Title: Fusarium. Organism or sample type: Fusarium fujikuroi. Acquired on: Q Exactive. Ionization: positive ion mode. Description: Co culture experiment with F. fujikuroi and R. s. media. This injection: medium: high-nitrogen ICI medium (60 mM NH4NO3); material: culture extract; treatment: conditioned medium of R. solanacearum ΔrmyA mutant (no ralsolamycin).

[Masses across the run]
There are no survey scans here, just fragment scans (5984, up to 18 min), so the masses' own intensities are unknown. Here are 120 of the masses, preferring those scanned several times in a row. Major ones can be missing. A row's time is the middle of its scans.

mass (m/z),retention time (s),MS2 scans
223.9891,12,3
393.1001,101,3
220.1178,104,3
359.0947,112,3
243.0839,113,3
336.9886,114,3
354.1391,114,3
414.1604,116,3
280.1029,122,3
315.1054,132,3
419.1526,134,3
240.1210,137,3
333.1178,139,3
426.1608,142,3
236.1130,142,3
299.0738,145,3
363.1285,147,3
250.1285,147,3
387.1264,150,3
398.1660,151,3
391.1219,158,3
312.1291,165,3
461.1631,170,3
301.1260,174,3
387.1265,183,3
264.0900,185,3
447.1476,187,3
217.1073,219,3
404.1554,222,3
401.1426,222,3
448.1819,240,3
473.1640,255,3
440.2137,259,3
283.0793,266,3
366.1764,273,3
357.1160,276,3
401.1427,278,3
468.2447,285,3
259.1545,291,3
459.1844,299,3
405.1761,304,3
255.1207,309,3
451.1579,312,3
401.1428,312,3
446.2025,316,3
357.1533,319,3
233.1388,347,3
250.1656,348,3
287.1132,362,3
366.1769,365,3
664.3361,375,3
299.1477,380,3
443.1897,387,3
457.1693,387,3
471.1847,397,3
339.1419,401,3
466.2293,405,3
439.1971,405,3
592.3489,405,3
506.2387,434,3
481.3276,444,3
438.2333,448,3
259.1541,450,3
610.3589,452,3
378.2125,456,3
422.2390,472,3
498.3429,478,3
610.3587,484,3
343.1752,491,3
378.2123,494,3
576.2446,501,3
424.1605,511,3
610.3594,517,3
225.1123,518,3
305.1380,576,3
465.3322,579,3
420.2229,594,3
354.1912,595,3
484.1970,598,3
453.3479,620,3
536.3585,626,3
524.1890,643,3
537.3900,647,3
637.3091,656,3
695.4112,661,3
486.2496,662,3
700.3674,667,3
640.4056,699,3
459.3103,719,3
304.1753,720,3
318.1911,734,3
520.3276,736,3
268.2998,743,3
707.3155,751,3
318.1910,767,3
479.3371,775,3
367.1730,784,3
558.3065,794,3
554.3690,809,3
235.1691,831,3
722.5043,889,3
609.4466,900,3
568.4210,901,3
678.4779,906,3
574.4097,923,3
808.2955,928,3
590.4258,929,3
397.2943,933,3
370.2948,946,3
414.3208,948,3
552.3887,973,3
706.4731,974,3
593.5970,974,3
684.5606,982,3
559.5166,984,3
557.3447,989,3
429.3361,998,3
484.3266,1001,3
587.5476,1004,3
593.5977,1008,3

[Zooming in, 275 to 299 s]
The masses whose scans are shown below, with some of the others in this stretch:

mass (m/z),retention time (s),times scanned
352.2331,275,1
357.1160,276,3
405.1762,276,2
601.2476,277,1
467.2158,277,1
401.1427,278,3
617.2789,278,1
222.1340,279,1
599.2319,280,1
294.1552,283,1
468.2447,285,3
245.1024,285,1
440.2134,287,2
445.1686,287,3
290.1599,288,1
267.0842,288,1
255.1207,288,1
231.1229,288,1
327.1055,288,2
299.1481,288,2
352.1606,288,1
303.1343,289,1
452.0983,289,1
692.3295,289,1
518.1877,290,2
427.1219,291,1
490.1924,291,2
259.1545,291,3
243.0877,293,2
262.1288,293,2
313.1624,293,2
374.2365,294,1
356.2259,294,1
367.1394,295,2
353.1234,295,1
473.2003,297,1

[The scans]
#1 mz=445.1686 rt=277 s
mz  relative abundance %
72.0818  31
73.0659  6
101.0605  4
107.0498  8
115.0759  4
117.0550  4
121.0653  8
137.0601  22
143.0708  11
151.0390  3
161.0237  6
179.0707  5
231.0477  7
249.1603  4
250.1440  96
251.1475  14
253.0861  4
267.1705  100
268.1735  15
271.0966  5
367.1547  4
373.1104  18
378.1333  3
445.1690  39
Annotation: Small ions: 107.0498 C7H7O+, 73.0659 C4H9O+, 72.0818 C4H10N+. No confident formula. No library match.

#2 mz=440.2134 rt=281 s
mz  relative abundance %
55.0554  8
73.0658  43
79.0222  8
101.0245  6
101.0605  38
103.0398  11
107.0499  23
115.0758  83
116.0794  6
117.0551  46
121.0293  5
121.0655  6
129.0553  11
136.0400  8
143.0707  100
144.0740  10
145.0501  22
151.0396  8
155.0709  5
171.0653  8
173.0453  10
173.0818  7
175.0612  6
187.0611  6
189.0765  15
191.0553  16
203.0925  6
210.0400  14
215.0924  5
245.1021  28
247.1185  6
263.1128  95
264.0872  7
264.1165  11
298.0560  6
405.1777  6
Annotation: Tentative formulas, best first: C18H34NO11+, score 0.57. Top candidate: [M+NH4]+ of C18H30O11. If C18H34NO11+: assigned product ions: 405.1777 C18H29O10+, 263.1128 C11H19O7+, 247.1185 C11H19O6+, 245.1021 C11H17O6+, 215.0924 C10H15O5+, 210.0400 C9H8NO5+, 203.0925 C9H15O5+, 191.0553 C7H11O6+, 189.0765 C8H13O5+, 187.0611 C8H11O5+, 175.0612 C7H11O5+, 173.0818 C8H13O4+, 173.0453 C7H9O5+, 171.0653 C8H11O4+, 155.0709 C8H11O3+, 151.0396 C8H7O3+, 145.0501 C6H9O4+, 129.0553 C6H9O3+, 121.0655 C8H9O+, 121.0293 C7H5O2+, 117.0551 C5H9O3+, 115.0758 C6H11O2+, 107.0499 C7H7O+, 103.0398 C4H7O3+, 101.0605 C5H9O2+, 101.0245 C4H5O3+, 73.0658 C4H9O+, 55.0554 C4H7+. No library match.

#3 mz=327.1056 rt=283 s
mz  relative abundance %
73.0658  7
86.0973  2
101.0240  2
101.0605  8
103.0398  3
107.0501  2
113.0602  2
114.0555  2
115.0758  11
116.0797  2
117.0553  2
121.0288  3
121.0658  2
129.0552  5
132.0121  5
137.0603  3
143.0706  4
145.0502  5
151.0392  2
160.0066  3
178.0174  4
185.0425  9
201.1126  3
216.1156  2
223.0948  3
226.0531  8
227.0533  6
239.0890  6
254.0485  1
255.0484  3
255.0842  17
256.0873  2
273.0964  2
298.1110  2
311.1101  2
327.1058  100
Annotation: Small ions: 121.0658 C8H9O+, 117.0553 C5H9O3+, 114.0555 C5H8NO2+, 107.0501 C7H7O+, 103.0398 C4H7O3+, 101.0605 C5H9O2+, 101.0240 C4H5O3+, 86.0973 C5H12N+, 73.0658 C4H9O+. No confident formula. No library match.

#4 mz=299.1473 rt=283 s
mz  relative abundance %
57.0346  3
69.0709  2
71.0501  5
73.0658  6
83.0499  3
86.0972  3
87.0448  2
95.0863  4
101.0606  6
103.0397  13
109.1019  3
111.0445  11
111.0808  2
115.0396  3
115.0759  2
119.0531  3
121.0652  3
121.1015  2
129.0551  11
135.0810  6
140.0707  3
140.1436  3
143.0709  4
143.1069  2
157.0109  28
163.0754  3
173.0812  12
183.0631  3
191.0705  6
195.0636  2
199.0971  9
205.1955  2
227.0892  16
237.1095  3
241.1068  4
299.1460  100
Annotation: Small ions: 140.1436 C9H18N+, 121.1015 C9H13+, 115.0396 C5H7O3+, 109.1019 C8H13+, 103.0397 C4H7O3+, 101.0606 C5H9O2+, 95.0863 C7H11+, 87.0448 C4H7O2+, 86.0972 C5H12N+, 83.0499 C5H7O+, 73.0658 C4H9O+, 71.0501 C4H7O+, 69.0709 C5H9+, 57.0346 C3H5O+. No confident formula. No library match.

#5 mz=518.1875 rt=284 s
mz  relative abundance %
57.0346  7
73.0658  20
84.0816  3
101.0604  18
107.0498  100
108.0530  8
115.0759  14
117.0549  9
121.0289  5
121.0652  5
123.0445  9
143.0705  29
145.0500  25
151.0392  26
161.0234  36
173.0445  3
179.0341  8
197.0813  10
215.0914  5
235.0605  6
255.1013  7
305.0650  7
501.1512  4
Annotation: Tentative composition C22H32NO13+.
Fragment ions:
  255.1013 C16H15O3+
  235.0605 C12H11O5+
  215.0914 C10H15O5+
  197.0813 C10H13O4+
  179.0341 C9H7O4+
  161.0234 C9H5O3+
  151.0392 C8H7O3+
  145.0500 C6H9O4+
  123.0445 C7H7O2+
  121.0652 C8H9O+
  121.0289 C7H5O2+
  117.0549 C5H9O3+
  115.0759 C6H11O2+
  107.0498 C7H7O+
  101.0604 C5H9O2+
  73.0658 C4H9O+
  57.0346 C3H5O+

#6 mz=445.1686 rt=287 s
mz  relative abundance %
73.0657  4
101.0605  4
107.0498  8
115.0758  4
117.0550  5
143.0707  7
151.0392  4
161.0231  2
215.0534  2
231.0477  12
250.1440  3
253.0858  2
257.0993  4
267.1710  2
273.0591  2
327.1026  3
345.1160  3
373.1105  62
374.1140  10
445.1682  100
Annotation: Small ions: 117.0550 C5H9O3+, 101.0605 C5H9O2+, 73.0657 C4H9O+. No confident formula. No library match.

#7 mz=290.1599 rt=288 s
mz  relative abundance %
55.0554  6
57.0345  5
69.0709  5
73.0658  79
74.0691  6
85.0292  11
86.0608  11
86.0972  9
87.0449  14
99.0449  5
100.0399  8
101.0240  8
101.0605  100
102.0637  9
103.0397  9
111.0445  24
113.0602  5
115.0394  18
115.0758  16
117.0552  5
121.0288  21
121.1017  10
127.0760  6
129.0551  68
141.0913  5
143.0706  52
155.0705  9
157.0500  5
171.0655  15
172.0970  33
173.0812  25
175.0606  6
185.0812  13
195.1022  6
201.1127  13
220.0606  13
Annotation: Tentative composition C13H24NO6+.
Fragment ions:
  201.1127 C10H17O4+
  195.1022 C11H15O3+
  185.0812 C9H13O4+
  175.0606 C7H11O5+
  173.0812 C8H13O4+
  172.0970 C8H14NO3+
  171.0655 C8H11O4+
  157.0500 C7H9O4+
  155.0705 C8H11O3+
  141.0913 C8H13O2+
  129.0551 C6H9O3+
  127.0760 C7H11O2+
  121.1017 C9H13+
  121.0288 C7H5O2+
  117.0552 C5H9O3+
  115.0758 C6H11O2+
  115.0394 C5H7O3+
  113.0602 C6H9O2+
  111.0445 C6H7O2+
  103.0397 C4H7O3+
  101.0605 C5H9O2+
  101.0240 C4H5O3+
  99.0449 C5H7O2+
  87.0449 C4H7O2+
  85.0292 C4H5O2+
  73.0658 C4H9O+
  69.0709 C5H9+
  57.0345 C3H5O+
  55.0554 C4H7+

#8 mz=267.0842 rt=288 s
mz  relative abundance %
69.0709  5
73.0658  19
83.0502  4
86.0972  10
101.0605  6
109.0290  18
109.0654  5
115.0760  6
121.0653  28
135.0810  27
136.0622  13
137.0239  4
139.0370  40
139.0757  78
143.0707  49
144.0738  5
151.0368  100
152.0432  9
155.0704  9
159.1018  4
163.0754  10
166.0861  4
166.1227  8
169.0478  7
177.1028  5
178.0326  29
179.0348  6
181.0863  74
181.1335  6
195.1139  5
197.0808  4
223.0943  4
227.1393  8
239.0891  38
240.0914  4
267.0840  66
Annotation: Tentative composition C11H16NaO6+.
Fragment ions:
  267.0840 C11H16NaO6+ precursor
  239.0891 C10H16NaO5+
  223.0943 C10H16NaO4+
  181.0863 C10H13O3+
  169.0478 C6H10NaO4+
  163.0754 C10H11O2+
  155.0704 C8H11O3+
  151.0368 C6H8NaO3+
  139.0757 C8H11O2+
  139.0370 C5H8NaO3+
  137.0239 C7H5O3+
  135.0810 C9H11O+
  121.0653 C8H9O+
  115.0760 C6H11O2+
  109.0654 C7H9O+
  109.0290 C6H5O2+
  101.0605 C5H9O2+
  83.0502 C5H7O+
  73.0658 C4H9O+
  69.0709 C5H9+

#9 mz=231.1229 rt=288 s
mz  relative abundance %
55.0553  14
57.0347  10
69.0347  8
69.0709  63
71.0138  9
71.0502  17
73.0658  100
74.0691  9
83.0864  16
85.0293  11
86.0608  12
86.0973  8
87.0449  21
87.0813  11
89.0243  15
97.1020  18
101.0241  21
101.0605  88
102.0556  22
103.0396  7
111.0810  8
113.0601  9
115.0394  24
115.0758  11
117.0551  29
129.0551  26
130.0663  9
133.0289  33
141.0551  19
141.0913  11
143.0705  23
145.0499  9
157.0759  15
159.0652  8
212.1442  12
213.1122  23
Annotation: Tentative composition C11H19O5+.
Fragment ions:
  213.1122 C11H17O4+
  159.0652 C7H11O4+
  145.0499 C6H9O4+
  141.0913 C8H13O2+
  141.0551 C7H9O3+
  133.0289 C8H5O2+
  129.0551 C6H9O3+
  117.0551 C5H9O3+
  115.0758 C6H11O2+
  115.0394 C5H7O3+
  113.0601 C6H9O2+
  111.0810 C7H11O+
  103.0396 C4H7O3+
  101.0605 C5H9O2+
  101.0241 C4H5O3+
  97.1020 C7H13+
  89.0243 C3H5O3+
  87.0813 C5H11O+
  87.0449 C4H7O2+
  85.0293 C4H5O2+
  83.0864 C6H11+
  73.0658 C4H9O+
  71.0502 C4H7O+
  71.0138 C3H3O2+
  69.0709 C5H9+
  69.0347 C4H5O+
  57.0347 C3H5O+
  55.0553 C4H7+

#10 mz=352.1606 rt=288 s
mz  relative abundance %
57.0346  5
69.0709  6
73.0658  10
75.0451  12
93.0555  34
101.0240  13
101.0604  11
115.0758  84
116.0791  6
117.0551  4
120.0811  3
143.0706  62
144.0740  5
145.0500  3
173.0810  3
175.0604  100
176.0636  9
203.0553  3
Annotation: Small ions: 101.0604 C5H9O2+, 101.0240 C4H5O3+, 93.0555 C3H9O3+, 75.0451 C3H7O2+, 73.0658 C4H9O+, 69.0709 C5H9+. No confident formula. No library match.

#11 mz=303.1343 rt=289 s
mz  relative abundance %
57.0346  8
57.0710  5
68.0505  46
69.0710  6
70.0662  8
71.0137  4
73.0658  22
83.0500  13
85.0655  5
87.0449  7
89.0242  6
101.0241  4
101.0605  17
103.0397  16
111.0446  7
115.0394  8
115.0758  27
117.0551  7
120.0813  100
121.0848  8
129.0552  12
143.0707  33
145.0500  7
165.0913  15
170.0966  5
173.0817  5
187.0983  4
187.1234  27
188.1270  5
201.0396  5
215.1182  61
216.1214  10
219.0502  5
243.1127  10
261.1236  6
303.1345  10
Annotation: Ion C16H19N2O4+, likely [M+H]+ of C16H18N2O4; structure open. Class: Carboxylic acids and derivatives.
Fragment ions:
  303.1345 C16H19N2O4+ precursor
  261.1236 C14H17N2O3+
  243.1127 C14H15N2O2+
  215.1182 C13H15N2O+
  187.1234 C12H15N2+
  187.0983 C9H15O4+
  173.0817 C8H13O4+
  170.0966 C12H12N+
  165.0913 C10H13O2+
  145.0500 C6H9O4+
  129.0552 C6H9O3+
  120.0813 C8H10N+
  117.0551 C5H9O3+
  115.0758 C6H11O2+
  115.0394 C5H7O3+
  111.0446 C6H7O2+
  103.0397 C4H7O3+
  101.0605 C5H9O2+
  101.0241 C4H5O3+
  89.0242 C3H5O3+
  87.0449 C4H7O2+
  85.0655 C5H9O+
  83.0500 C5H7O+
  73.0658 C4H9O+
  71.0137 C3H3O2+
  70.0662 C4H8N+
  69.0710 C5H9+
  68.0505 C4H6N+
  57.0710 C4H9+
  57.0346 C3H5O+

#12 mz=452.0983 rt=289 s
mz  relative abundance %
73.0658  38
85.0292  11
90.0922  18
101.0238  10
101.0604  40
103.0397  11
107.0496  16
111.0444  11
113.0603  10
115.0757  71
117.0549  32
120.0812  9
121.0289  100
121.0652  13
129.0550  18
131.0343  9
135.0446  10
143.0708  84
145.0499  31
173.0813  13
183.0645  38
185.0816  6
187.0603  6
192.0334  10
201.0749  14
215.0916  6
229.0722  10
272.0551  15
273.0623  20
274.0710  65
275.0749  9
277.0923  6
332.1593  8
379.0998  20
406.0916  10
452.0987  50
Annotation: Small ions: 120.0812 C8H10N+, 117.0549 C5H9O3+, 103.0397 C4H7O3+, 101.0604 C5H9O2+, 101.0238 C4H5O3+, 90.0922 C4H12NO+, 85.0292 C4H5O2+, 73.0658 C4H9O+. No confident formula. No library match.

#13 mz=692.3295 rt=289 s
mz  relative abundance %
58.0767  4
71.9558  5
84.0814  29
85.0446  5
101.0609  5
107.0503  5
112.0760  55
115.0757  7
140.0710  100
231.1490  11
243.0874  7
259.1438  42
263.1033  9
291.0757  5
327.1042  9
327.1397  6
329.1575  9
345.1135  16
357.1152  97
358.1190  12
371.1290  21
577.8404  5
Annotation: Small ions: 107.0503 C7H7O+, 84.0814 C5H10N+. Possible markers: 84.0814 (lysine or pipecolate immonium). No confident formula. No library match.

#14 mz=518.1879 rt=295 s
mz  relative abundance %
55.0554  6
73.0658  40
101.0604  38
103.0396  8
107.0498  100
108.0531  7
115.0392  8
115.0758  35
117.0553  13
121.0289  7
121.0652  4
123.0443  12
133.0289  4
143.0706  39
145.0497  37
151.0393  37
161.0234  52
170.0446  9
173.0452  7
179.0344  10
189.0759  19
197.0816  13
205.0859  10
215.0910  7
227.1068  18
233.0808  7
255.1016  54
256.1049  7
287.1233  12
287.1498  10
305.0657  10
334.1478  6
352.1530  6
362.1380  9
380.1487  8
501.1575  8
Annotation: Tentative composition C22H32NO13+.
Fragment ions:
  287.1498 C14H23O6+
  255.1016 C16H15O3+
  233.0808 C13H13O4+
  227.1068 C15H15O2+
  215.0910 C10H15O5+
  205.0859 C12H13O3+
  197.0816 C10H13O4+
  189.0759 C8H13O5+
  179.0344 C9H7O4+
  173.0452 C7H9O5+
  170.0446 C7H8NO4+
  161.0234 C9H5O3+
  151.0393 C8H7O3+
  145.0497 C6H9O4+
  123.0443 C7H7O2+
  121.0289 C7H5O2+
  117.0553 C5H9O3+
  115.0758 C6H11O2+
  115.0392 C5H7O3+
  107.0498 C7H7O+
  103.0396 C4H7O3+
  101.0604 C5H9O2+
  73.0658 C4H9O+
  55.0554 C4H7+

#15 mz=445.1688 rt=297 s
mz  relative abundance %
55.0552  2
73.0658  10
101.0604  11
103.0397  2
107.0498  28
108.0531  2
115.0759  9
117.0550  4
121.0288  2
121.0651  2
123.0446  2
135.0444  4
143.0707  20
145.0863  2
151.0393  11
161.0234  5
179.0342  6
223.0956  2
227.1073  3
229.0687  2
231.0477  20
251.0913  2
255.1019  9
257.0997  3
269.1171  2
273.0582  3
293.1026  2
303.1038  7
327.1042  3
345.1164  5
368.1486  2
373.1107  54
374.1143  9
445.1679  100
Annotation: Small ions: 117.0550 C5H9O3+, 101.0604 C5H9O2+, 73.0658 C4H9O+. No confident formula. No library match.

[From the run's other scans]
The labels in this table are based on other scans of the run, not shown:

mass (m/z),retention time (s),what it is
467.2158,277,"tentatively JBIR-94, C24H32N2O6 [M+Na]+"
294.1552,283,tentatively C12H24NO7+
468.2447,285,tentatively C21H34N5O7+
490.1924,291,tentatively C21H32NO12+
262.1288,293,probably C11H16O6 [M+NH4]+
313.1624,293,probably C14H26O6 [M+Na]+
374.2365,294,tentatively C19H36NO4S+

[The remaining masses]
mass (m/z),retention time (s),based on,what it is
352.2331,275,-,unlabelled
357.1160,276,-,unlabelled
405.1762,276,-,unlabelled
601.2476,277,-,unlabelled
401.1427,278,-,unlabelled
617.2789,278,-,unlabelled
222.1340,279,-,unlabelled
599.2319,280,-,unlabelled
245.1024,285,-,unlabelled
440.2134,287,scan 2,unlabelled
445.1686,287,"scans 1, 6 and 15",unlabelled
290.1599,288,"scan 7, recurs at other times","tentatively C13H24NO6+ (perhaps background, or a peak's tail)"
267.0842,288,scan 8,tentatively C11H16NaO6+
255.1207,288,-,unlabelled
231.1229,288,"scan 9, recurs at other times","tentatively C11H19O5+ (perhaps background, or a peak's tail)"
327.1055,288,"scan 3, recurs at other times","unlabelled (perhaps background, or a peak's tail)"
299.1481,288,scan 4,unlabelled
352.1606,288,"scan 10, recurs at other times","unlabelled (perhaps background, or a peak's tail)"
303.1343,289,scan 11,probably C16H18N2O4 [M+H]+
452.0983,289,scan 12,unlabelled
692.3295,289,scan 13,unlabelled
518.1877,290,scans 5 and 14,tentatively C22H32NO13+
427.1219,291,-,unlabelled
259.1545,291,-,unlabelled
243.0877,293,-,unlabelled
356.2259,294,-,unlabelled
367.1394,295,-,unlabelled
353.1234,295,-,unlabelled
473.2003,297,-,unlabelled